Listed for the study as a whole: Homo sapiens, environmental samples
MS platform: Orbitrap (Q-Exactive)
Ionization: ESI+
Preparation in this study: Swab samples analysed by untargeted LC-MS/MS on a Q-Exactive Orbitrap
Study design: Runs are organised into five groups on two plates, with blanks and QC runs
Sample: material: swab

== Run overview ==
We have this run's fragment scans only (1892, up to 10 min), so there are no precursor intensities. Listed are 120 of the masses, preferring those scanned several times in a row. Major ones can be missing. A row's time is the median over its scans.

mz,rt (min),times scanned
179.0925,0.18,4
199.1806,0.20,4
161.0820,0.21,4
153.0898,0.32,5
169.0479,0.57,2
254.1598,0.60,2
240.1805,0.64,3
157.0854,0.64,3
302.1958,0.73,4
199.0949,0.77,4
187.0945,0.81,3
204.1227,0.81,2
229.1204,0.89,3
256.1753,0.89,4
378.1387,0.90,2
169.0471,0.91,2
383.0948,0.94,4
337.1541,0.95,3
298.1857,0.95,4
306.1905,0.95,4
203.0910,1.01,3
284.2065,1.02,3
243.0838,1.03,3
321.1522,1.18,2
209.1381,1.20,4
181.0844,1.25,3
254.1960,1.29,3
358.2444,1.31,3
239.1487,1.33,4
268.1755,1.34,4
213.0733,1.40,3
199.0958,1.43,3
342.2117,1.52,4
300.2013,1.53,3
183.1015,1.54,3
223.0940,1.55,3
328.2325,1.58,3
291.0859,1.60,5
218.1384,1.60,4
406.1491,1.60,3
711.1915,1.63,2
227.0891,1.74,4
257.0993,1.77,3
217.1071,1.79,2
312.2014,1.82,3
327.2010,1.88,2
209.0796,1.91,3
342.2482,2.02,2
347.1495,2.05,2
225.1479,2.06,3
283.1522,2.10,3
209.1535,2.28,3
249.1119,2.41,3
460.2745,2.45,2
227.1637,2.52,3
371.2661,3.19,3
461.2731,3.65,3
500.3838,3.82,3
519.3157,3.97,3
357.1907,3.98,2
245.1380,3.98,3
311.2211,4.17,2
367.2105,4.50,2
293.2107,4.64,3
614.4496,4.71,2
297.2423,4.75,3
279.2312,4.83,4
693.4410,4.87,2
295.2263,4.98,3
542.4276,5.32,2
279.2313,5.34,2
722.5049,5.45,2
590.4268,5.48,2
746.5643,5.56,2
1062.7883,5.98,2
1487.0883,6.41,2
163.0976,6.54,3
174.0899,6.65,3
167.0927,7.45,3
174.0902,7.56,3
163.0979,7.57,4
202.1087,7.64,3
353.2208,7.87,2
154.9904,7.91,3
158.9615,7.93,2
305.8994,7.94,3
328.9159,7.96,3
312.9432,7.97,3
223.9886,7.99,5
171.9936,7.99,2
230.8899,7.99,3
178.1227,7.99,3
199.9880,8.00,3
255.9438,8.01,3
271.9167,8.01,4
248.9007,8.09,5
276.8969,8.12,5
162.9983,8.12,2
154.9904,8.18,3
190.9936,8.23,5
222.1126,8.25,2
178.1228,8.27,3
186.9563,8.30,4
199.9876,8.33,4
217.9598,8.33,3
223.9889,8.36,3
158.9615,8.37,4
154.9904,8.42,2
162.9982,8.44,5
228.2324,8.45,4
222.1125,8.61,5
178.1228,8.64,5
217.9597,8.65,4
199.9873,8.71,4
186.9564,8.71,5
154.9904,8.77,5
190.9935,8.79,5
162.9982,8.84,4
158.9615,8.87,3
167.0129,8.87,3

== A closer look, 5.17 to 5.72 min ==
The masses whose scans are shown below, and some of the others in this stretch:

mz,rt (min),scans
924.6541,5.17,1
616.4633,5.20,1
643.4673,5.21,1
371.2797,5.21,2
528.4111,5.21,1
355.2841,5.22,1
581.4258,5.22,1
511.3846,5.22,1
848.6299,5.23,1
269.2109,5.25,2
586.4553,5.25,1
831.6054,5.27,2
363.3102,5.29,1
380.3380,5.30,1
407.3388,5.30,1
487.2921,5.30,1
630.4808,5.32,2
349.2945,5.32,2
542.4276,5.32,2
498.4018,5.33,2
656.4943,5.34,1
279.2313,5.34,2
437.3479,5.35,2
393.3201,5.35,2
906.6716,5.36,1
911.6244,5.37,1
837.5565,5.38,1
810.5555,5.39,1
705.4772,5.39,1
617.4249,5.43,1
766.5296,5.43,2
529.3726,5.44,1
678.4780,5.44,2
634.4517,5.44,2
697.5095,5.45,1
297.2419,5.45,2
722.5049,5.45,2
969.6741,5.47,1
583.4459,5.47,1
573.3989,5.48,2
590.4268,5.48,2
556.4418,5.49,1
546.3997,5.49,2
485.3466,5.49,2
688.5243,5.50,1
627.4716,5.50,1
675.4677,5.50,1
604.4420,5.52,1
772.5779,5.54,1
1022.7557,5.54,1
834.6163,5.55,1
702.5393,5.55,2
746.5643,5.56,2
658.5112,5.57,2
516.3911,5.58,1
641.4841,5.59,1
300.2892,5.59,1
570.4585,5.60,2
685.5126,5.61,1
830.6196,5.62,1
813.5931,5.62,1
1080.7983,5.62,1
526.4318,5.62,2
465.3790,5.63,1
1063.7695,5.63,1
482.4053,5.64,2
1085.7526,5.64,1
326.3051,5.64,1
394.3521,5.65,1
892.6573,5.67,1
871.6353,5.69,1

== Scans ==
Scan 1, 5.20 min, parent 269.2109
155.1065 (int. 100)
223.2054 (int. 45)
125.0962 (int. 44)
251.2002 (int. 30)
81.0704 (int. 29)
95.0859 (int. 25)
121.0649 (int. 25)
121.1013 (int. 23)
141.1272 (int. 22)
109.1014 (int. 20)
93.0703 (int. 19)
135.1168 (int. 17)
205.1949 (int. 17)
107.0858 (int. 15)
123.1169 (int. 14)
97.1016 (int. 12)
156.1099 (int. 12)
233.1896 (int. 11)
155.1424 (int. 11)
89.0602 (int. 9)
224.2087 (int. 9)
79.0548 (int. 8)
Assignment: The ion is C16H29O3+.
Assigned peaks: 79.0548 C6H7+; 81.0704 C6H9+; 93.0703 C7H9+; 95.0859 C7H11+; 97.1016 C7H13+; 107.0858 C8H11+; 109.1014 C8H13+; 121.0649 C8H9O+; 121.1013 C9H13+; 123.1169 C9H15+; 125.0962 C8H13O+; 135.1168 C10H15+; 141.1272 C9H17O+; 155.1065 C9H15O2+; 155.1424 C10H19O+; 205.1949 C15H25+ loss of CH2O2 + H2O; 223.2054 C15H27O+ loss of CH2O2; 233.1896 C16H25O+ loss of 2 H2O; 251.2002 C16H27O2+ loss of H2O

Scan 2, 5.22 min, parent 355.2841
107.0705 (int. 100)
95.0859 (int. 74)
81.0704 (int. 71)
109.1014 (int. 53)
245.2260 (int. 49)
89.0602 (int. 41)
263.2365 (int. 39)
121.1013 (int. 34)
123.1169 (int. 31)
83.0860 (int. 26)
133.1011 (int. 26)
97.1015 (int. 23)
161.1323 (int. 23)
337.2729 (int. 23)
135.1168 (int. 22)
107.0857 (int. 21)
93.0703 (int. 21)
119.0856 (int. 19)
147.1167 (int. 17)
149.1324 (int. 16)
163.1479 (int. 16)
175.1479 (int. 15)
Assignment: The ion is C21H39O4+.
Assigned peaks: 81.0704 C6H9+; 83.0860 C6H11+; 93.0703 C7H9+; 95.0859 C7H11+; 97.1015 C7H13+; 107.0705 C4H11O3+; 107.0857 C8H11+; 109.1014 C8H13+; 119.0856 C9H11+; 121.1013 C9H13+; 123.1169 C9H15+; 135.1168 C10H15+; 147.1167 C11H15+; 149.1324 C11H17+; 161.1323 C12H17+; 163.1479 C12H19+; 175.1479 C13H19+; 245.2260 C18H29+; 263.2365 C18H31O+ loss of C3H8O3; 337.2729 C21H37O3+ loss of H2O

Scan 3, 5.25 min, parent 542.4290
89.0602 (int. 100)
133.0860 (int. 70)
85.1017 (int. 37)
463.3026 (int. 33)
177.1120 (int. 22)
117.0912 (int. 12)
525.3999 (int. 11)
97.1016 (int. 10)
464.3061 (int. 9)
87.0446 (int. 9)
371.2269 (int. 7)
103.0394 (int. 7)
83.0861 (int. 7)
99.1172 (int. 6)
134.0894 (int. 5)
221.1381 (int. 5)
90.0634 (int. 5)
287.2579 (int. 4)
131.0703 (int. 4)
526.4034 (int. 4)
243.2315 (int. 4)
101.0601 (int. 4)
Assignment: Ion C27H60NO9+, likely [M+NH4]+ of C27H56O9; structure open.
Assigned peaks: 83.0861 C6H11+; 85.1017 C6H13+; 87.0446 C4H7O2+; 89.0602 C4H9O2+; 97.1016 C7H13+; 99.1172 C7H15+; 103.0394 C4H7O3+; 117.0912 C6H13O2+; 131.0703 C6H11O3+; 221.1381 C10H21O5+; 287.2579 C17H35O3+; 371.2269 C16H35O9+; 525.3999 C27H57O9+ loss of NH3
Chance of each structure for C27H56O9 [M+NH4]+: CCCCCCCCCCCOCCOCCOCCOCCOCCOCCOCCOCCO, p=0.37; CC(C)CCCCCCCCOCCOCCOCCOCCOCCOCCOCCOCCO (in silico), p=0.03; something else, p=0.60

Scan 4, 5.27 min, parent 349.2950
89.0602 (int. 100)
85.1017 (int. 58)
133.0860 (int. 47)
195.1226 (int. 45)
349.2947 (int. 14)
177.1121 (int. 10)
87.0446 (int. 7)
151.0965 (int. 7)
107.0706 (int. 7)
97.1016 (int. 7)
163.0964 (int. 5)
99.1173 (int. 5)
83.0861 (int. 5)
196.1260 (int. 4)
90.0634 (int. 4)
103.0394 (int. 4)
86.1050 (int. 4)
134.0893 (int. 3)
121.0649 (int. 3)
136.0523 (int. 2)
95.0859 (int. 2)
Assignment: Ion C19H41O5+, likely [M+H]+ of C19H40O5; structure open.
Assigned peaks: 83.0861 C6H11+; 85.1017 C6H13+; 87.0446 C4H7O2+; 97.1016 C7H13+; 99.1173 C7H15+; 103.0394 C4H7O3+; 107.0706 C4H11O3+; 151.0965 C6H15O4+; 163.0964 C7H15O4+; 195.1226 C8H19O5+; 349.2947 C19H41O5+ precursor

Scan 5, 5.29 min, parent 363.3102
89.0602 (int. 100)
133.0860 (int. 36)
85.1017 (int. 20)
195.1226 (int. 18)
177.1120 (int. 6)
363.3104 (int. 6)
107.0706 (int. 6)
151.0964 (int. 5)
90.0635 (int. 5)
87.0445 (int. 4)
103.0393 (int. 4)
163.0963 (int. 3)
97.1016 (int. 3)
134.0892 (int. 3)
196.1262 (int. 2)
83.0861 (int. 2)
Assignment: The ion is C20H43O5+.
Assigned peaks: 85.1017 C6H13+; 107.0706 C4H11O3+; 151.0964 C6H15O4+; 195.1226 C8H19O5+; 363.3104 C20H43O5+ precursor

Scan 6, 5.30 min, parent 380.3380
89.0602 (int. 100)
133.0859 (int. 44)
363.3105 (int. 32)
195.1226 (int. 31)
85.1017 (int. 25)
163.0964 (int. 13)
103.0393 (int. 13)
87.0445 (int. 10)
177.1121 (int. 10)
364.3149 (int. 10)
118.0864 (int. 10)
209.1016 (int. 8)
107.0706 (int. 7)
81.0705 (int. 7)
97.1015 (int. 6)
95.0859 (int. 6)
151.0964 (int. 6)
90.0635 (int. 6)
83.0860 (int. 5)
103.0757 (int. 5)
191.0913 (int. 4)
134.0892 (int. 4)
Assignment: Likely 3,6,9,12-Tetraoxatetracosan-1-ol, CCCCCCCCCCCCOCCOCCOCCOCCO or a close isomer (C20H42O5, [M+NH4]+).
Assigned peaks: 81.0705 C6H9+; 83.0860 C6H11+; 85.1017 C6H13+; 87.0445 C4H7O2+; 95.0859 C7H11+; 97.1015 C7H13+; 103.0393 C4H7O3+; 103.0757 C5H11O2+; 107.0706 C4H11O3+; 151.0964 C6H15O4+; 163.0964 C7H15O4+; 195.1226 C8H19O5+; 363.3105 C20H43O5+ loss of NH3

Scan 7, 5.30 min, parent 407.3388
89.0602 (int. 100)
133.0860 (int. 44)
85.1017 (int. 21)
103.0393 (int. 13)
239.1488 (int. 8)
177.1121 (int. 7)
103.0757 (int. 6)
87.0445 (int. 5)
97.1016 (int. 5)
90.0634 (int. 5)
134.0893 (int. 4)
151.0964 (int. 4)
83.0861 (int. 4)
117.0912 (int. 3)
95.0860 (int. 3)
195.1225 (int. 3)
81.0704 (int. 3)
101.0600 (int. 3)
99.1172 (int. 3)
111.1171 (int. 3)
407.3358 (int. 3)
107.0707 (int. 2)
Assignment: Formula C22H46O6, ion [M+H]+. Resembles Laureth-5 (CCCCCCCCCCCCOCCOCCOCCOCCOCCO) but not peak for peak; possibly an isomer. Branching and double-bond position are not determined by this spectrum.
Assigned peaks: 83.0861 C6H11+; 85.1017 C6H13+; 87.0445 C4H7O2+; 97.1016 C7H13+; 99.1172 C7H15+; 111.1171 C8H15+; 117.0912 C6H13O2+; 151.0964 C6H15O4+; 195.1225 C8H19O5+; 239.1488 C10H23O6+; 407.3358 C22H47O6+ precursor

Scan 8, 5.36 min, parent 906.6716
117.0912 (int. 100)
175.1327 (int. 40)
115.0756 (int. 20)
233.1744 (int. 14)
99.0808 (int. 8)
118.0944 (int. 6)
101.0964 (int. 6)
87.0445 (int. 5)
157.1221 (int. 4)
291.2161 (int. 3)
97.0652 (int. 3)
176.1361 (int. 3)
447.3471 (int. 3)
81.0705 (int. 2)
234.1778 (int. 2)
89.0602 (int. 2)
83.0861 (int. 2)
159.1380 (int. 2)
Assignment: [M+NH4]+ of C45H92O16, probably CC(O)COC(C)COC(C)COC(C)COC(C)COC(C)COC(C)COC(C)COC(C)COC(C)COC(C)COC(C)COC(C)COC(C)COC(C)CO. Class: Organooxygen compounds.
Assigned peaks: 87.0445 C4H7O2+; 99.0808 C6H11O+; 101.0964 C6H13O+; 115.0756 C6H11O2+; 117.0912 C6H13O2+; 175.1327 C9H19O3+; 233.1744 C12H25O4+
Chance of each structure for C45H92O16 [M+NH4]+: CC(O)COC(C)COC(C)COC(C)COC(C)COC(C)COC(C)COC(C)COC(C)COC(C)COC(C)COC(C)COC(C)COC(C)COC(C)CO, p=0.77; something else, p=0.23

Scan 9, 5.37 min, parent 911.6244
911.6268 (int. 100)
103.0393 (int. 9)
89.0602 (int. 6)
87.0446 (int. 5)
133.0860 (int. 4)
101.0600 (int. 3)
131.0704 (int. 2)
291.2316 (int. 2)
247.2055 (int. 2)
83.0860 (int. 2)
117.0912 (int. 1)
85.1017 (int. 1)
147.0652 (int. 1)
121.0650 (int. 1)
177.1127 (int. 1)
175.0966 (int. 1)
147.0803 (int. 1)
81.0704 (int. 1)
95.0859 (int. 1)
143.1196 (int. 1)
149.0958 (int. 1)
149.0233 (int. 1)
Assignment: Elutes with scan 8, and together they fit one molecule, C45H92O16, as [M+NH4]+ there and [M+Na]+ here. Tentatively CC(O)COC(C)COC(C)COC(C)COC(C)COC(C)COC(C)COC(C)COC(C)COC(C)COC(C)COC(C)COC(C)COC(C)COC(C)CO (C45H92O16, [M+Na]+). This ion alone may not settle the call.
Assigned peaks: 81.0704 C6H9+; 83.0860 C6H11+; 85.1017 C6H13+; 87.0446 C4H7O2+; 89.0602 C4H9O2+; 95.0859 C7H11+; 101.0600 C5H9O2+; 103.0393 C4H7O3+; 117.0912 C6H13O2+; 121.0650 C8H9O+; 131.0704 C6H11O3+; 147.0652 C6H11O4+; 147.0803 C10H11O+; 149.0233 C8H5O3+; 149.0958 C10H13O+; 175.0966 C8H15O4+; 247.2055 C17H27O+; 291.2316 C19H31O2+; 911.6268 C45H92NaO16+ precursor

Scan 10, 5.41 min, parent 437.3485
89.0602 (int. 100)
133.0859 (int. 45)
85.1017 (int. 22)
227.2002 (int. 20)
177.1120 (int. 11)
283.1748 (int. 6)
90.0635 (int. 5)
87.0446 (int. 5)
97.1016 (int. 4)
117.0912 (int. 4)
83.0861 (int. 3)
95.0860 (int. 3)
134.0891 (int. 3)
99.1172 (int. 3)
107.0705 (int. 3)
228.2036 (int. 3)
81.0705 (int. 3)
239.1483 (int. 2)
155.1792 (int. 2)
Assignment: Ion C23H49O7+, likely [M+H]+ of C23H48O7; structure open. Class: Organooxygen compounds.
Assigned peaks: 85.1017 C6H13+; 87.0446 C4H7O2+; 89.0602 C4H9O2+; 97.1016 C7H13+; 117.0912 C6H13O2+; 227.2002 C14H27O2+; 283.1748 C12H27O7+
Chance of each structure for C23H48O7 [M+H]+: CCCCCCCCCCCOCCOCCOCCOCCOCCOCCO, p=0.47; something else, p=0.53

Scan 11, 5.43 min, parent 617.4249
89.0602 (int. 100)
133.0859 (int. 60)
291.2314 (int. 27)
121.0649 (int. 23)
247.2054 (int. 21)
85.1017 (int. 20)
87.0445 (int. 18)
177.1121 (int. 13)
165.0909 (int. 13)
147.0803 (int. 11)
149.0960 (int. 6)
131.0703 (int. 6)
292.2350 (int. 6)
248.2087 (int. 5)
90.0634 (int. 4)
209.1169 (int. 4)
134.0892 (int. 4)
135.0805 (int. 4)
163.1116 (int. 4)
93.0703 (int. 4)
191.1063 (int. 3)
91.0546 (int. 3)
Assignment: Nonoxynol-9, CCCCCCCCCc1ccc(OCCOCCOCCOCCOCCOCCOCCOCCOCCO)cc1 or a close isomer (C33H60O10, [M+H]+).
Assigned peaks: 85.1017 C6H13+; 87.0445 C4H7O2+; 89.0602 C4H9O2+; 121.0649 C8H9O+; 131.0703 C6H11O3+; 135.0805 C9H11O+; 147.0803 C10H11O+; 149.0960 C10H13O+; 165.0909 C10H13O2+; 209.1169 C12H17O3+; 247.2054 C17H27O+; 291.2314 C19H31O2+
Chance of each structure for C33H60O10 [M+H]+: Nonoxynol-9, CCCCCCCCCc1ccc(OCCOCCOCCOCCOCCOCCOCCOCCOCCO)cc1, p=0.38; CCC(C)CC(C)(CC)c1ccc(OCCOCCOCCOCCOCCOCCOCCOCCOCCO)cc1, p=0.13; CCC(C)CCC(CC)c1ccc(OCCOCCOCCOCCOCCOCCOCCOCCOCCO)cc1, p=0.09; CCCCCCC(C)(C)c1ccc(OCCOCCOCCOCCOCCOCCOCCOCCOCCO)cc1, p=0.06; something else, p=0.34

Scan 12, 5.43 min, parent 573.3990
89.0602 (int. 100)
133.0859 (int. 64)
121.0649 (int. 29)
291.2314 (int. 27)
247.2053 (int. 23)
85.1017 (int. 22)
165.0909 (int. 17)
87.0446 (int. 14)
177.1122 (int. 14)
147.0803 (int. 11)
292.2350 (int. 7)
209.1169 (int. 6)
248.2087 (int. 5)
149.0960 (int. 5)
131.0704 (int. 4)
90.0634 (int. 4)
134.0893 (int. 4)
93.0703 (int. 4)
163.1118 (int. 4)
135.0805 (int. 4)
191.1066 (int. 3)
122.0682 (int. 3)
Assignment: The ion is C31H57O9+. Class: Phenol ethers.
Assigned peaks: 85.1017 C6H13+; 87.0446 C4H7O2+; 121.0649 C8H9O+; 131.0704 C6H11O3+; 147.0803 C10H11O+; 149.0960 C10H13O+; 165.0909 C10H13O2+; 209.1169 C12H17O3+; 247.2053 C17H27O+; 291.2314 C19H31O2+

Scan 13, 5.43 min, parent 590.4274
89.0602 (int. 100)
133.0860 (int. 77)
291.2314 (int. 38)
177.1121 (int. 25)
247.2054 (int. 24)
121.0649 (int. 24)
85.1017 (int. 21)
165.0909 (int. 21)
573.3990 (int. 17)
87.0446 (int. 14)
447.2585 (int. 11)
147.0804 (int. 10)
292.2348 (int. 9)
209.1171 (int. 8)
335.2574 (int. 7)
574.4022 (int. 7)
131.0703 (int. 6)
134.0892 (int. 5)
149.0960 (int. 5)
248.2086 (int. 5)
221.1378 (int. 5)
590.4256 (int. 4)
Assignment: Tentatively CCCCCCCCCc1ccc(OCCOCCOCCOCCOCCOCCOCCOCCO)cc1 or a related isomer (C31H56O9, [M+NH4]+). Class: Phenol ethers.
Assigned peaks: 85.1017 C6H13+; 87.0446 C4H7O2+; 121.0649 C8H9O+; 131.0703 C6H11O3+; 147.0804 C10H11O+; 149.0960 C10H13O+; 165.0909 C10H13O2+; 209.1171 C12H17O3+; 247.2054 C17H27O+; 291.2314 C19H31O2+; 447.2585 C22H39O9+; 573.3990 C31H57O9+ loss of NH3; 590.4256 C31H60NO9+ precursor
Chance of each structure for C31H56O9 [M+NH4]+: CCCCCCCCCc1ccc(OCCOCCOCCOCCOCCOCCOCCOCCO)cc1, p=0.30; CCCCCCC(C)(C)c1ccc(OCCOCCOCCOCCOCCOCCOCCOCCO)cc1, p=0.20; something else, p=0.50

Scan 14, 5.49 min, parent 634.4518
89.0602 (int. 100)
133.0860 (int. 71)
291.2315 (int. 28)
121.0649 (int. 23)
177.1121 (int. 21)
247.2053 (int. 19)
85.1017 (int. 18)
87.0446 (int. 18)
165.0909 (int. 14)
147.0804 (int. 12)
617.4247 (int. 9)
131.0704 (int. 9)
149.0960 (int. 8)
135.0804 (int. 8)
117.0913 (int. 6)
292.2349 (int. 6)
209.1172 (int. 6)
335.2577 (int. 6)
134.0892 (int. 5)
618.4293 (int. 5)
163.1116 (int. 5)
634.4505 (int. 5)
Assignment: Comes out with scan 11, and together they fit one molecule, C33H60O10, as [M+H]+ there and [M+NH4]+ here. Neutral formula C33H60O10 ([M+NH4]+); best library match Nonoxynol-9, SMILES CCCCCCCCCc1ccc(OCCOCCOCCOCCOCCOCCOCCOCCOCCO)cc1.
Assigned peaks: 85.1017 C6H13+ (piece *CCCCCC); 87.0446 C4H7O2+; 89.0602 C4H9O2+ (piece *CCOCCO); 121.0649 C8H9O+; 131.0704 C6H11O3+; 135.0804 C9H11O+; 147.0804 C10H11O+; 149.0960 C10H13O+; 163.1116 C11H15O+; 165.0909 C10H13O2+; 209.1172 C12H17O3+; 247.2053 C17H27O+ (piece *CCOc1ccc(CCCCCCCCC)cc1); 291.2315 C19H31O2+ (piece *CCOCCOc1ccc(CCCCCCCCC)cc1); 335.2577 C21H35O3+ (piece *CCOCCOCCOc1ccc(CCCCCCCCC)cc1); 617.4247 C33H61O10+ loss of NH3; 634.4505 C33H64NO10+ precursor

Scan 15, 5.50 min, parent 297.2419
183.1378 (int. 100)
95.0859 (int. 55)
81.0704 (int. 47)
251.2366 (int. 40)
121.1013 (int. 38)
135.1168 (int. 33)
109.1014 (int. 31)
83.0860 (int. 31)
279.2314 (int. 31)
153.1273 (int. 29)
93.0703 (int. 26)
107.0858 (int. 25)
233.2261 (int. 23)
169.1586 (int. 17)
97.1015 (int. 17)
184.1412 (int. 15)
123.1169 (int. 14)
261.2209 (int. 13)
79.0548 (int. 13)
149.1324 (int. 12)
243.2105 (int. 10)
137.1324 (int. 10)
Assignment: The ion is C18H33O3+.
Assigned peaks: 79.0548 C6H7+; 81.0704 C6H9+; 83.0860 C6H11+; 93.0703 C7H9+; 95.0859 C7H11+; 97.1015 C7H13+; 107.0858 C8H11+; 109.1014 C8H13+; 121.1013 C9H13+; 123.1169 C9H15+; 135.1168 C10H15+; 137.1324 C10H17+; 149.1324 C11H17+; 153.1273 C10H17O+; 169.1586 C11H21O+; 183.1378 C11H19O2+; 233.2261 C17H29+ loss of CH2O2 + H2O; 243.2105 C18H27+ loss of 3 H2O; 251.2366 C17H31O+ loss of CH2O2; 261.2209 C18H29O+ loss of 2 H2O; 279.2314 C18H31O2+ loss of H2O

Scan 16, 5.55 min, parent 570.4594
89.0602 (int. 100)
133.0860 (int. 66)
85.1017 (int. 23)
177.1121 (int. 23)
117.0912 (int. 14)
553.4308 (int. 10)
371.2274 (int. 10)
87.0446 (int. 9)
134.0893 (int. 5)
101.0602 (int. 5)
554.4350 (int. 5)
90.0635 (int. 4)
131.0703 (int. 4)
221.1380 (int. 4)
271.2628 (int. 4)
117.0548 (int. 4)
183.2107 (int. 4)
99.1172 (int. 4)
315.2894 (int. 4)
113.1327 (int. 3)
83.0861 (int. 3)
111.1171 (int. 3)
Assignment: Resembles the [M+NH4]+ spectrum of Polidocanol (CCCCCCCCCCCCOCCOCCOCCOCCOCCOCCOCCOCCOCCO, m/z 600.4681); the precursor differs by -CH2O. Likely C29H60O9, observed as [M+NH4]+. The scaffold is a hypothesis.
Assigned peaks: 83.0861 C6H11+; 85.1017 C6H13+; 87.0446 C4H7O2+; 89.0602 C4H9O2+; 99.1172 C7H15+; 101.0602 C5H9O2+; 111.1171 C8H15+; 113.1327 C8H17+; 117.0912 C6H13O2+; 131.0703 C6H11O3+; 183.2107 C13H27+; 221.1380 C10H21O5+; 271.2628 C17H35O2+; 371.2274 C16H35O9+; 553.4308 C29H61O9+ loss of NH3

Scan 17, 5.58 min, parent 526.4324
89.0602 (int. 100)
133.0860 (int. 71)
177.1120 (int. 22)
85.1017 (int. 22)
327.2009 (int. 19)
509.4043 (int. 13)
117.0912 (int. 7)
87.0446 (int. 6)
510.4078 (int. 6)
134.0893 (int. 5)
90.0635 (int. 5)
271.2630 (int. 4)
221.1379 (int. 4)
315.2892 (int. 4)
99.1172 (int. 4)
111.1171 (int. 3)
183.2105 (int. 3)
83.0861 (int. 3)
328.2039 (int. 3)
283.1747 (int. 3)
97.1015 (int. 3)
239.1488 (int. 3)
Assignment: Ion C27H60NO8+, likely [M+NH4]+ of C27H56O8; structure open.
Assigned peaks: 85.1017 C6H13+; 87.0446 C4H7O2+; 117.0912 C6H13O2+; 327.2009 C14H31O8+; 509.4043 C27H57O8+ loss of NH3
Chance of each structure for C27H56O8 [M+NH4]+: CCCCCCCCCCCCCOCCOCCOCCOCCOCCOCCOCCO, p=0.19; CCCCCCCCCCCC(C)OCCOCCOCCOCCOCCOCCOCCO (in silico), p=0.10; something else, p=0.71

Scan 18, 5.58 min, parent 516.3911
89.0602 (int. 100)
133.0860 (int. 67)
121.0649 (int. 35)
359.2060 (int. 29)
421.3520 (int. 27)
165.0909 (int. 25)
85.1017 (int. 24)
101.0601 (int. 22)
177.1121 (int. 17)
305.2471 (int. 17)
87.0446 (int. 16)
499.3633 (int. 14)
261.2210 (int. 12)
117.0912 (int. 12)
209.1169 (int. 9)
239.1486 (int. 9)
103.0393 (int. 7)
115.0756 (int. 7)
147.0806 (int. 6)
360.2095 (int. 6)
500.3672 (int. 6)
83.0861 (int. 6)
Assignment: Tentatively CCCCCCCCCCc1ccc(OCCOCCOCCOCCOCCOCCO)cc1 or a related isomer (C28H50O7, [M+NH4]+).
Assigned peaks: 83.0861 C6H11+; 85.1017 C6H13+; 87.0446 C4H7O2+; 101.0601 C5H9O2+; 103.0393 C4H7O3+; 115.0756 C6H11O2+; 117.0912 C6H13O2+; 121.0649 C8H9O+; 147.0806 C10H11O+; 165.0909 C10H13O2+; 209.1169 C12H17O3+; 239.1486 C10H23O6+; 261.2210 C18H29O+; 359.2060 C18H31O7+; 421.3520 C23H49O6+ loss of C5H5NO; 499.3633 C28H51O7+ loss of NH3
Chance of each structure for C28H50O7 [M+NH4]+: CCCCCCCCCCc1ccc(OCCOCCOCCOCCOCCOCCO)cc1, p=0.30; CCCCCCCC(C)(C)c1ccc(OCCOCCOCCOCCOCCOCCO)cc1 (in silico), p=0.03; something else, p=0.67

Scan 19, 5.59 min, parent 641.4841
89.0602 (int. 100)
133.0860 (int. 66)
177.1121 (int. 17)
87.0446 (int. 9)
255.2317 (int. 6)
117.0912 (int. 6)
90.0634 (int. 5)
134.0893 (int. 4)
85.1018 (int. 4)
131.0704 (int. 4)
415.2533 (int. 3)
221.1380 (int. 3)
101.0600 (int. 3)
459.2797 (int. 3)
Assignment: Tentatively C13-Alcohol-10-ethoxylate, CCCCCCCCCCCCCOCCOCCOCCOCCOCCOCCOCCOCCOCCOCCO or a related isomer (C33H68O11, [M+H]+). Class: Organooxygen compounds.
Assigned peaks: 87.0446 C4H7O2+; 89.0602 C4H9O2+; 117.0912 C6H13O2+; 255.2317 C16H31O2+
Chance of each structure for C33H68O11 [M+H]+: C13-Alcohol-10-ethoxylate, CCCCCCCCCCCCCOCCOCCOCCOCCOCCOCCOCCOCCOCCOCCO, p=0.34; CC(C)CCCCCCCCCCOCCOCCOCCOCCOCCOCCOCCOCCOCCOCCO, p=0.03; something else, p=0.63

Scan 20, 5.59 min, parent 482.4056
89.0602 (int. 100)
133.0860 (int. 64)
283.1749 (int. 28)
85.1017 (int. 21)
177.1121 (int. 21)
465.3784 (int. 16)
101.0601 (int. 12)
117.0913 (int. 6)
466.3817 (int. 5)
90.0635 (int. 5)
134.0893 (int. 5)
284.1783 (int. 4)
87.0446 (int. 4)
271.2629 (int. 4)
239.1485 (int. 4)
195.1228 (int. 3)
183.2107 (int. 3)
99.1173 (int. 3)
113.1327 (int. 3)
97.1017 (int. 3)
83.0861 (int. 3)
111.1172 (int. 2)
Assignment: Ion C25H56NO7+, likely [M+NH4]+ of C25H52O7; structure open.
Assigned peaks: 85.1017 C6H13+; 87.0446 C4H7O2+; 101.0601 C5H9O2+; 117.0913 C6H13O2+; 283.1749 C12H27O7+; 465.3784 C25H53O7+ loss of NH3

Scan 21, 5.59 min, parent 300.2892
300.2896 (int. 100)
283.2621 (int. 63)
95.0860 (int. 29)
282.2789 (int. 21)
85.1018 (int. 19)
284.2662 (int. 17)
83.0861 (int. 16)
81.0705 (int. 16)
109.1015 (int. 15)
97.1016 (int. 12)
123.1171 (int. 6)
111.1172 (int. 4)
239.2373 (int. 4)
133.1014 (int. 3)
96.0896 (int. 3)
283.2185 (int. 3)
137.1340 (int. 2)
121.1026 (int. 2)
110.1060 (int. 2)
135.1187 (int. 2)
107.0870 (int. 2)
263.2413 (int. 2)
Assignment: The ion is C18H38NO2+. Class: Organonitrogen compounds.
Assigned peaks: 81.0705 C6H9+; 83.0861 C6H11+; 85.1018 C6H13+; 95.0860 C7H11+; 97.1016 C7H13+; 109.1015 C8H13+; 111.1172 C8H15+; 123.1171 C9H15+; 239.2373 C16H31O+ loss of C2H7NO; 282.2789 C18H36NO+ loss of H2O; 300.2896 C18H38NO2+ precursor

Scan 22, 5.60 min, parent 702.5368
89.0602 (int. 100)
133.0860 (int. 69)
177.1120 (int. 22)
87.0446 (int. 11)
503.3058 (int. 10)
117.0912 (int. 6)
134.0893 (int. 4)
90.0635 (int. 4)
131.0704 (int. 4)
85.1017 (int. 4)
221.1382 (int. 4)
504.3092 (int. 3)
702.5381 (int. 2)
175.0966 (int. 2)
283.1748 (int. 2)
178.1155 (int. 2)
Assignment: Ion formula probably C35H76NO12+.
Assigned peaks: 85.1017 C6H13+; 87.0446 C4H7O2+; 89.0602 C4H9O2+; 117.0912 C6H13O2+; 131.0704 C6H11O3+; 221.1382 C10H21O5+; 503.3058 C22H47O12+; 702.5381 C35H76NO12+ precursor
Chance of each structure for C35H72O12 [M+NH4]+: CCCCCCCCCCCCCOCCOCCOCCOCCOCCOCCOCCOCCOCCOCCOCCO, p=0.41; something else, p=0.59

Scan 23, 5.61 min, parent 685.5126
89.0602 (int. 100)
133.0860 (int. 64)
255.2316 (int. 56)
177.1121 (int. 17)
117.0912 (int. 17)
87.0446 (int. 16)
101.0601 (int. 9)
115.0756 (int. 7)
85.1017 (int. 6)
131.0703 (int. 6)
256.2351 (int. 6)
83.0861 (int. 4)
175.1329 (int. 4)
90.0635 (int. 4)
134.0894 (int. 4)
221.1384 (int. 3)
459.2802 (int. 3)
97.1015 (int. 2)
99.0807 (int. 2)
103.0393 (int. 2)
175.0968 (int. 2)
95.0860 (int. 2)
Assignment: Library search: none. Formula: undetermined. Small ions: 131.0703 C6H11O3+, 117.0912 C6H13O2+, 115.0756 C6H11O2+, 101.0601 C5H9O2+, 89.0602 C4H9O2+, 87.0446 C4H7O2+, 85.1017 C6H13+.

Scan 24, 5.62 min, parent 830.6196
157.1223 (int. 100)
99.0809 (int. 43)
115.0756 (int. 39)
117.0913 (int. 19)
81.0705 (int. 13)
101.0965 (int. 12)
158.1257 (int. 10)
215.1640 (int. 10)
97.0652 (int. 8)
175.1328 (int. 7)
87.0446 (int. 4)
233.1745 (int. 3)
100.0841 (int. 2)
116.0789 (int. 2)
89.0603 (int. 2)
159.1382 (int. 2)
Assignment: Ion formula probably C42H88NO14+.
Assigned peaks: 81.0705 C6H9+; 97.0652 C6H9O+; 99.0809 C6H11O+; 101.0965 C6H13O+; 115.0756 C6H11O2+; 117.0913 C6H13O2+; 157.1223 C9H17O2+; 175.1328 C9H19O3+; 215.1640 C12H23O3+
Chance of each structure for C42H84O14 [M+NH4]+: C=CCOCC(C)OCC(C)OCC(C)OCC(C)OCC(C)OCC(C)OCC(C)OCC(C)OCC(C)OCC(C)OCC(C)OCC(C)OCC(C)O (in silico), p=0.15; something else, p=0.85

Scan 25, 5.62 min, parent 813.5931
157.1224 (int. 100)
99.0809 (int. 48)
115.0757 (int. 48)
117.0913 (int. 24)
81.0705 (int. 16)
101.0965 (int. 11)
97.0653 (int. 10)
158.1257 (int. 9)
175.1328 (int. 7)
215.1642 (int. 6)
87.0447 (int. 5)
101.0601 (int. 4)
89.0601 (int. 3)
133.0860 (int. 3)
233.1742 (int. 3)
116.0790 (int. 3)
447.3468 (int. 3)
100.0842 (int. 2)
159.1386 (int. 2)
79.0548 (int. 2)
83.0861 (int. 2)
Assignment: Ion formula probably C42H85O14+.
Assigned peaks: 81.0705 C6H9+; 87.0447 C4H7O2+; 97.0653 C6H9O+; 99.0809 C6H11O+; 101.0601 C5H9O2+; 101.0965 C6H13O+; 115.0757 C6H11O2+; 117.0913 C6H13O2+; 157.1224 C9H17O2+; 175.1328 C9H19O3+; 215.1642 C12H23O3+

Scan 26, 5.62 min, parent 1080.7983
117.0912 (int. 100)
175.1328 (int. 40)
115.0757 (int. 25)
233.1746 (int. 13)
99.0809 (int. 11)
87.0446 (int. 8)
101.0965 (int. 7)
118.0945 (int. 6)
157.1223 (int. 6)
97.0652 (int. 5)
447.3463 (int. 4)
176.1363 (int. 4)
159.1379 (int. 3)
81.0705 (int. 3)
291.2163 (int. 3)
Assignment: Tentatively CC(O)COC(C)COC(C)COC(C)COC(C)COC(C)COC(C)COC(C)COC(C)COC(C)COC(C)COC(C)COC(C)COC(C)COC(C)COC(C)COC(C)COC(C)CO (C54H110O19, [M+NH4]+). Class: Organooxygen compounds.
Assigned peaks: 87.0446 C4H7O2+; 97.0652 C6H9O+; 99.0809 C6H11O+; 101.0965 C6H13O+; 115.0757 C6H11O2+; 117.0912 C6H13O2+; 157.1223 C9H17O2+; 175.1328 C9H19O3+; 233.1746 C12H25O4+
Chance of each structure for C54H110O19 [M+NH4]+: CC(O)COC(C)COC(C)COC(C)COC(C)COC(C)COC(C)COC(C)COC(C)COC(C)COC(C)COC(C)COC(C)COC(C)COC(C)COC(C)COC(C)COC(C)CO, p=0.64; something else, p=0.36

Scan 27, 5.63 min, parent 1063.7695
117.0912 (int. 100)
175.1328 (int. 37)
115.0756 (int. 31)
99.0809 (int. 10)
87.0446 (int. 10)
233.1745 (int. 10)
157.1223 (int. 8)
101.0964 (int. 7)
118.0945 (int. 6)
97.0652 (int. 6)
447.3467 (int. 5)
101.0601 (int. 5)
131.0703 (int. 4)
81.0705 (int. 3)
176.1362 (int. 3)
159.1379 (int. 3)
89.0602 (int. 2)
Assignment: Elutes with scan 26, and the two masses fit one molecule, C54H110O19, as [M+NH4]+ there and [M+H]+ here. Tentatively CC(O)COC(C)COC(C)COC(C)COC(C)COC(C)COC(C)COC(C)COC(C)COC(C)COC(C)COC(C)COC(C)COC(C)COC(C)COC(C)COC(C)COC(C)CO (C54H110O19, [M+H]+). Class: Organooxygen compounds.
Assigned peaks: 87.0446 C4H7O2+; 97.0652 C6H9O+; 99.0809 C6H11O+; 101.0601 C5H9O2+; 101.0964 C6H13O+; 115.0756 C6H11O2+; 117.0912 C6H13O2+; 131.0703 C6H11O3+; 157.1223 C9H17O2+; 175.1328 C9H19O3+; 233.1745 C12H25O4+; 447.3467 C28H47O4+
Chance of each structure for C54H110O19 [M+H]+: CC(O)COC(C)COC(C)COC(C)COC(C)COC(C)COC(C)COC(C)COC(C)COC(C)COC(C)COC(C)COC(C)COC(C)COC(C)COC(C)COC(C)COC(C)CO, p=0.52; something else, p=0.48

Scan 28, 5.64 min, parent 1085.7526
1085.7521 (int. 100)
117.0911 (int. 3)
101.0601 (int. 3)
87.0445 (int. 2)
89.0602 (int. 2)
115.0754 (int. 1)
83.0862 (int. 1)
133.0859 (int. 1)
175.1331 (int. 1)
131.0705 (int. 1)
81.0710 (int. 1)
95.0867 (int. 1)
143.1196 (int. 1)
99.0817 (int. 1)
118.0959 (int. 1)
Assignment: Elutes with scan 26, and together they fit one molecule, C54H110O19, as [M+NH4]+ there and [M+Na]+ here. So this ion is probably C54H110NaO19+.
Assigned peaks: 83.0862 C6H11+; 87.0445 C4H7O2+; 89.0602 C4H9O2+; 101.0601 C5H9O2+; 115.0754 C6H11O2+; 117.0911 C6H13O2+; 131.0705 C6H11O3+; 175.1331 C9H19O3+; 1085.7521 C54H110NaO19+ precursor
Chance of each structure for C54H110O19 [M+Na]+: CC(O)COC(C)COC(C)COC(C)COC(C)COC(C)COC(C)COC(C)COC(C)COC(C)COC(C)COC(C)COC(C)COC(C)COC(C)COC(C)COC(C)COC(C)CO, p=0.23; something else, p=0.77

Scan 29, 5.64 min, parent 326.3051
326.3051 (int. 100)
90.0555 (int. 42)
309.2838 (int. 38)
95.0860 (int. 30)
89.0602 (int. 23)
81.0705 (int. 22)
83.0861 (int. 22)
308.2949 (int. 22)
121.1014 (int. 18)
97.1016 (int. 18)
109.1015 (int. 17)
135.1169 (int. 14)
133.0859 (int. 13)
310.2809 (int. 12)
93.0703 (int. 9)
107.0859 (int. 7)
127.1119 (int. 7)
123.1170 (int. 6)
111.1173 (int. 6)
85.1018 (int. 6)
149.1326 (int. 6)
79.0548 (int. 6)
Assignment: Tentatively the lipid NAE 18:1 (C20H39NO2, [M+H]+).
Assigned peaks: 79.0548 C6H7+; 81.0705 C6H9+; 83.0861 C6H11+; 85.1018 C6H13+; 90.0555 C3H8NO2+; 93.0703 C7H9+; 95.0860 C7H11+; 97.1016 C7H13+; 107.0859 C8H11+; 109.1015 C8H13+; 111.1173 C8H15+; 121.1014 C9H13+; 123.1170 C9H15+; 127.1119 C8H15O+; 135.1169 C10H15+; 149.1326 C11H17+; 308.2949 C20H38NO+ loss of H2O; 326.3051 C20H40NO2+ precursor

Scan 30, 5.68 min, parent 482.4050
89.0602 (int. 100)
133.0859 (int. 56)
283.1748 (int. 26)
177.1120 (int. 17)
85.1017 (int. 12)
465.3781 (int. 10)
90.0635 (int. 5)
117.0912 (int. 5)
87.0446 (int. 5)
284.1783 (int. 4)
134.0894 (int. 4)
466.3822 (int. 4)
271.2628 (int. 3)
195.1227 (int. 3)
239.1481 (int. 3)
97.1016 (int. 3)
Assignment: Ion C25H56NO7+, likely [M+NH4]+ of C25H52O7; structure open. Class: Organooxygen compounds.
Assigned peaks: 85.1017 C6H13+; 87.0446 C4H7O2+; 117.0912 C6H13O2+; 283.1748 C12H27O7+; 465.3781 C25H53O7+ loss of NH3
Chance of each structure for C25H52O7 [M+NH4]+: CCCCCCCCCCCCCOCCOCCOCCOCCOCCOCCO, p=0.27; CCCCCCCCCCCC(C)OCCOCCOCCOCCOCCOCCO (in silico), p=0.08; something else, p=0.65

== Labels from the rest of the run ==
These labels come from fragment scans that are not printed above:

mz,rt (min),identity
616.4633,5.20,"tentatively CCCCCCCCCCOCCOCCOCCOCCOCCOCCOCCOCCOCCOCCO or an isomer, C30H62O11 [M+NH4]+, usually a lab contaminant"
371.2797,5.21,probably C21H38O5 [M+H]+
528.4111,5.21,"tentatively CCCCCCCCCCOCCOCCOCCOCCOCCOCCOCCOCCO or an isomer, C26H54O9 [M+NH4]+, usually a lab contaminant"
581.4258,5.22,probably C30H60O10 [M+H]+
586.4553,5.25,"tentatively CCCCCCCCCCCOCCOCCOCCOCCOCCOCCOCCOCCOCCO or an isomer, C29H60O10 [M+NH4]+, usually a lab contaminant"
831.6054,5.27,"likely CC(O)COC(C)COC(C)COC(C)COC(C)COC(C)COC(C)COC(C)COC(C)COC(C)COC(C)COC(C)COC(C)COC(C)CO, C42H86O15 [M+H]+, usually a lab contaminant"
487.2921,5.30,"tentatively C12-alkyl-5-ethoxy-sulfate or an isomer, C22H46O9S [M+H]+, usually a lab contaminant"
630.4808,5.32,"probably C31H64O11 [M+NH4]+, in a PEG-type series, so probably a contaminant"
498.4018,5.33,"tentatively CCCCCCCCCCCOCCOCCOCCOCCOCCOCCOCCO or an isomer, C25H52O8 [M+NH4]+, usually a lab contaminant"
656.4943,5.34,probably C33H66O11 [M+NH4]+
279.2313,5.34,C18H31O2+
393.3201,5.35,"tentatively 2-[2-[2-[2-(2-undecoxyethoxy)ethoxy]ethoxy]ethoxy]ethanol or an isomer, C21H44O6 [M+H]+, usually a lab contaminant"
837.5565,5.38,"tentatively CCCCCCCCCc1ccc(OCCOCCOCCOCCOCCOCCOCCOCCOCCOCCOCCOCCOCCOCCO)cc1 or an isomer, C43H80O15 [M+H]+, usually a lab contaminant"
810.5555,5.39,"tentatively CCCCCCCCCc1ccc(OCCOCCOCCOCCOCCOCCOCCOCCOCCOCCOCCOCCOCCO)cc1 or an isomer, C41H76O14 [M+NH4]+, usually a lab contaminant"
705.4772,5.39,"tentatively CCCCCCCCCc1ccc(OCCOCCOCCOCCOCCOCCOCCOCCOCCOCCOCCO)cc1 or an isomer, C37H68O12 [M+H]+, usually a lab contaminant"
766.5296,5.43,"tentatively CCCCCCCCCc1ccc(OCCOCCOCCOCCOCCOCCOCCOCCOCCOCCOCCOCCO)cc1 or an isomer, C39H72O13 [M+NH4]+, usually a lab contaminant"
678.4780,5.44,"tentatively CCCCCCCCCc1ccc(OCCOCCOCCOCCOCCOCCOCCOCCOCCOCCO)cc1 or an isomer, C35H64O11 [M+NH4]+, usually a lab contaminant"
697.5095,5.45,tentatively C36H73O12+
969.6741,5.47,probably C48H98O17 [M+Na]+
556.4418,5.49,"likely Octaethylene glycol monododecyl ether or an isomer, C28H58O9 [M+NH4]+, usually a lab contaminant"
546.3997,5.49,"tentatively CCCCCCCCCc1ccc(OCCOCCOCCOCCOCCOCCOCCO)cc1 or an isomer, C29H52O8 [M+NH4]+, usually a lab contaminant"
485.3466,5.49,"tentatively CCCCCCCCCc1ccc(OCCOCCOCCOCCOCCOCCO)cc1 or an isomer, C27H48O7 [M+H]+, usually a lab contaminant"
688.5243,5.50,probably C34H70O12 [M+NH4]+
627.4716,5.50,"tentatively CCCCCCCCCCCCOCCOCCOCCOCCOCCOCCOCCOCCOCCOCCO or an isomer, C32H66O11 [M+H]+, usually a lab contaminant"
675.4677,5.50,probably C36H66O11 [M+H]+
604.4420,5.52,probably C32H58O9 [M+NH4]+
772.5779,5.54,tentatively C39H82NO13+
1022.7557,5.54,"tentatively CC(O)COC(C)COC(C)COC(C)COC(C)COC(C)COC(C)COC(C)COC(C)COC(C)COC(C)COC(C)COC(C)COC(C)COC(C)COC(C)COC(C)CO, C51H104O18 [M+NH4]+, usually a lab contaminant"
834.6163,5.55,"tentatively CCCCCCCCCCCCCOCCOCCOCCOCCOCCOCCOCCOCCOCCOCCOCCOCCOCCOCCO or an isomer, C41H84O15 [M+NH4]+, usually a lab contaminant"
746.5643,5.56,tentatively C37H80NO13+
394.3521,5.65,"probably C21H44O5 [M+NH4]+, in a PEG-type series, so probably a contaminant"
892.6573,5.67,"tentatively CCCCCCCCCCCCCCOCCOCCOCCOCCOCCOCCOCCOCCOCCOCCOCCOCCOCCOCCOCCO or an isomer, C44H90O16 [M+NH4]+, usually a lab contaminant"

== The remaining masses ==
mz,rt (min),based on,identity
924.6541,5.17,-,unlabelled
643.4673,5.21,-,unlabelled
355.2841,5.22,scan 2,C21H39O4+
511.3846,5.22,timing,"probably [M+H]+ of the molecule that gives 528.4111 (tentatively CCCCCCCCCCOCCOCCOCCOCCOCCOCCOCCOCCO or an isomer), usually a lab contaminant"
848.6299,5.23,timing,"probably [M+NH4]+ of the molecule that gives 831.6054 (C42H86O15), usually a lab contaminant"
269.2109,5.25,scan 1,C16H29O3+
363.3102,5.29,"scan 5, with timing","probably [M+H]+ of the molecule that gives 380.3380 (likely 3,6,9,12-Tetraoxatetracosan-1-ol or an isomer), usually a lab contaminant"
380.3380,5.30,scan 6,"likely 3,6,9,12-Tetraoxatetracosan-1-ol or an isomer, C20H42O5 [M+NH4]+, usually a lab contaminant"
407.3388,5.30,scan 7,"tentatively Laureth-5 or an isomer, C22H46O6 [M+H]+, usually a lab contaminant"
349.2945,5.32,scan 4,probably C19H40O5 [M+H]+
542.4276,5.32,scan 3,"probably C27H56O9 [M+NH4]+, in a PEG-type series, so probably a contaminant"
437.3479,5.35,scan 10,probably C23H48O7 [M+H]+
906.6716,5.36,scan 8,"likely CC(O)COC(C)COC(C)COC(C)COC(C)COC(C)COC(C)COC(C)COC(C)COC(C)COC(C)COC(C)COC(C)COC(C)COC(C)CO, C45H92O16 [M+NH4]+, usually a lab contaminant"
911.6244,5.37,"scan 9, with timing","probably [M+Na]+ of the molecule that gives 906.6716 (C45H92O16), usually a lab contaminant"
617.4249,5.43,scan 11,"Nonoxynol-9 or an isomer, C33H60O10 [M+H]+, usually a lab contaminant"
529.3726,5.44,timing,"probably [M+H]+ of the molecule that gives 546.3997 (tentatively CCCCCCCCCc1ccc(OCCOCCOCCOCCOCCOCCOCCO)cc1 or an isomer), usually a lab contaminant"
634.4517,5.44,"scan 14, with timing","probably [M+NH4]+ of the molecule that gives 617.4249 (Nonoxynol-9 or an isomer), usually a lab contaminant"
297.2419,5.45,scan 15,C18H33O3+
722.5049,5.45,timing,"probably [M+NH4]+ of the molecule that gives 705.4772 (C37H68O12), usually a lab contaminant"
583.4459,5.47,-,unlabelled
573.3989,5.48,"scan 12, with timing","probably [M+H]+ of the molecule that gives 590.4268 (tentatively CCCCCCCCCc1ccc(OCCOCCOCCOCCOCCOCCOCCOCCO)cc1 or an isomer), usually a lab contaminant"
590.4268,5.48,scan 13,"tentatively CCCCCCCCCc1ccc(OCCOCCOCCOCCOCCOCCOCCOCCO)cc1 or an isomer, C31H56O9 [M+NH4]+, usually a lab contaminant"
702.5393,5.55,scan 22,tentatively C35H76NO12+
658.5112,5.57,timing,"probably [M+NH4]+ of the molecule that gives 641.4841 (tentatively C13-Alcohol-10-ethoxylate or an isomer), usually a lab contaminant"
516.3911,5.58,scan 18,"tentatively CCCCCCCCCCc1ccc(OCCOCCOCCOCCOCCOCCO)cc1 or an isomer, C28H50O7 [M+NH4]+, usually a lab contaminant"
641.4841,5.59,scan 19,"tentatively C13-Alcohol-10-ethoxylate or an isomer, C33H68O11 [M+H]+, usually a lab contaminant"
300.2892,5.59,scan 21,C18H38NO2+
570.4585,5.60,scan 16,"probably C29H60O9 [M+NH4]+, in a PEG-type series, so probably a contaminant"
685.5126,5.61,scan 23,unlabelled
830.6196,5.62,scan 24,tentatively C42H88NO14+
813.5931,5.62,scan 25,tentatively C42H85O14+
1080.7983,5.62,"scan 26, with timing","probably [M+NH4]+ of the molecule that gives 1063.7695 (C54H110O19), usually a lab contaminant"
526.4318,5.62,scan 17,"probably C27H56O8 [M+NH4]+, in a PEG-type series, so probably a contaminant"
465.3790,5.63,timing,"probably [M+H]+ of the molecule that gives 482.4053 (C25H52O7), in a PEG-type series, so probably a contaminant"
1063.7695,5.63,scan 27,"tentatively CC(O)COC(C)COC(C)COC(C)COC(C)COC(C)COC(C)COC(C)COC(C)COC(C)COC(C)COC(C)COC(C)COC(C)COC(C)COC(C)COC(C)COC(C)CO, C54H110O19 [M+H]+, usually a lab contaminant"
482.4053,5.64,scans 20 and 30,"probably C25H52O7 [M+NH4]+, in a PEG-type series, so probably a contaminant"
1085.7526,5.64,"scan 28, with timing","probably [M+Na]+ of the molecule that gives 1063.7695 (C54H110O19), usually a lab contaminant"
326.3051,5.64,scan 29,"tentatively NAE 18:1, C20H39NO2 [M+H]+"
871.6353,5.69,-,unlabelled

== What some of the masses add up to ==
- At 5.21 min, 2 masses probably come from one molecule, tentatively CCCCCCCCCCOCCOCCOCCOCCOCCOCCOCCOCCO or an isomer (C26H54O9), usually a lab contaminant: 528.4111 [M+NH4]+ and 511.3846 [M+H]+.
- At 5.27 min, 2 masses probably come from one molecule, likely CC(O)COC(C)COC(C)COC(C)COC(C)COC(C)COC(C)COC(C)COC(C)COC(C)COC(C)COC(C)COC(C)COC(C)CO (C42H86O15), usually a lab contaminant: 831.6054 [M+H]+ and 848.6299 [M+NH4]+.
- At 5.30 min, 2 masses probably come from one molecule, likely 3,6,9,12-Tetraoxatetracosan-1-ol or an isomer (C20H42O5), usually a lab contaminant: 380.3380 [M+NH4]+ and 363.3102 [M+H]+.
- At 5.36 min, 2 masses probably come from one molecule, likely CC(O)COC(C)COC(C)COC(C)COC(C)COC(C)COC(C)COC(C)COC(C)COC(C)COC(C)COC(C)COC(C)COC(C)COC(C)CO (C45H92O16), usually a lab contaminant: 906.6716 [M+NH4]+ and 911.6244 [M+Na]+.
- At 5.39 min, 2 masses probably come from one molecule, tentatively CCCCCCCCCc1ccc(OCCOCCOCCOCCOCCOCCOCCOCCOCCOCCOCCO)cc1 or an isomer (C37H68O12), usually a lab contaminant: 705.4772 [M+H]+ and 722.5049 [M+NH4]+.
- At 5.43 min, 2 masses probably come from one molecule, Nonoxynol-9 or an isomer (C33H60O10), usually a lab contaminant: 617.4249 [M+H]+ and 634.4517 [M+NH4]+.
- At 5.48 min, 2 masses probably come from one molecule, tentatively CCCCCCCCCc1ccc(OCCOCCOCCOCCOCCOCCOCCOCCO)cc1 or an isomer (C31H56O9), usually a lab contaminant: 590.4268 [M+NH4]+ and 573.3989 [M+H]+.
- At 5.49 min, 2 masses probably come from one molecule, tentatively CCCCCCCCCc1ccc(OCCOCCOCCOCCOCCOCCOCCO)cc1 or an isomer (C29H52O8), usually a lab contaminant: 546.3997 [M+NH4]+ and 529.3726 [M+H]+.
- At 5.59 min, 2 masses probably come from one molecule, tentatively C13-Alcohol-10-ethoxylate or an isomer (C33H68O11), usually a lab contaminant: 641.4841 [M+H]+ and 658.5112 [M+NH4]+.
- At 5.63 min, 3 masses probably come from one molecule, tentatively CC(O)COC(C)COC(C)COC(C)COC(C)COC(C)COC(C)COC(C)COC(C)COC(C)COC(C)COC(C)COC(C)COC(C)COC(C)COC(C)COC(C)COC(C)CO (C54H110O19), usually a lab contaminant: 1063.7695 [M+H]+, 1085.7526 [M+Na]+ and 1080.7983 [M+NH4]+.
- At 5.64 min, 2 masses probably come from one molecule, C25H52O7, in a PEG-type series, so probably a contaminant: 482.4053 [M+NH4]+ and 465.3790 [M+H]+.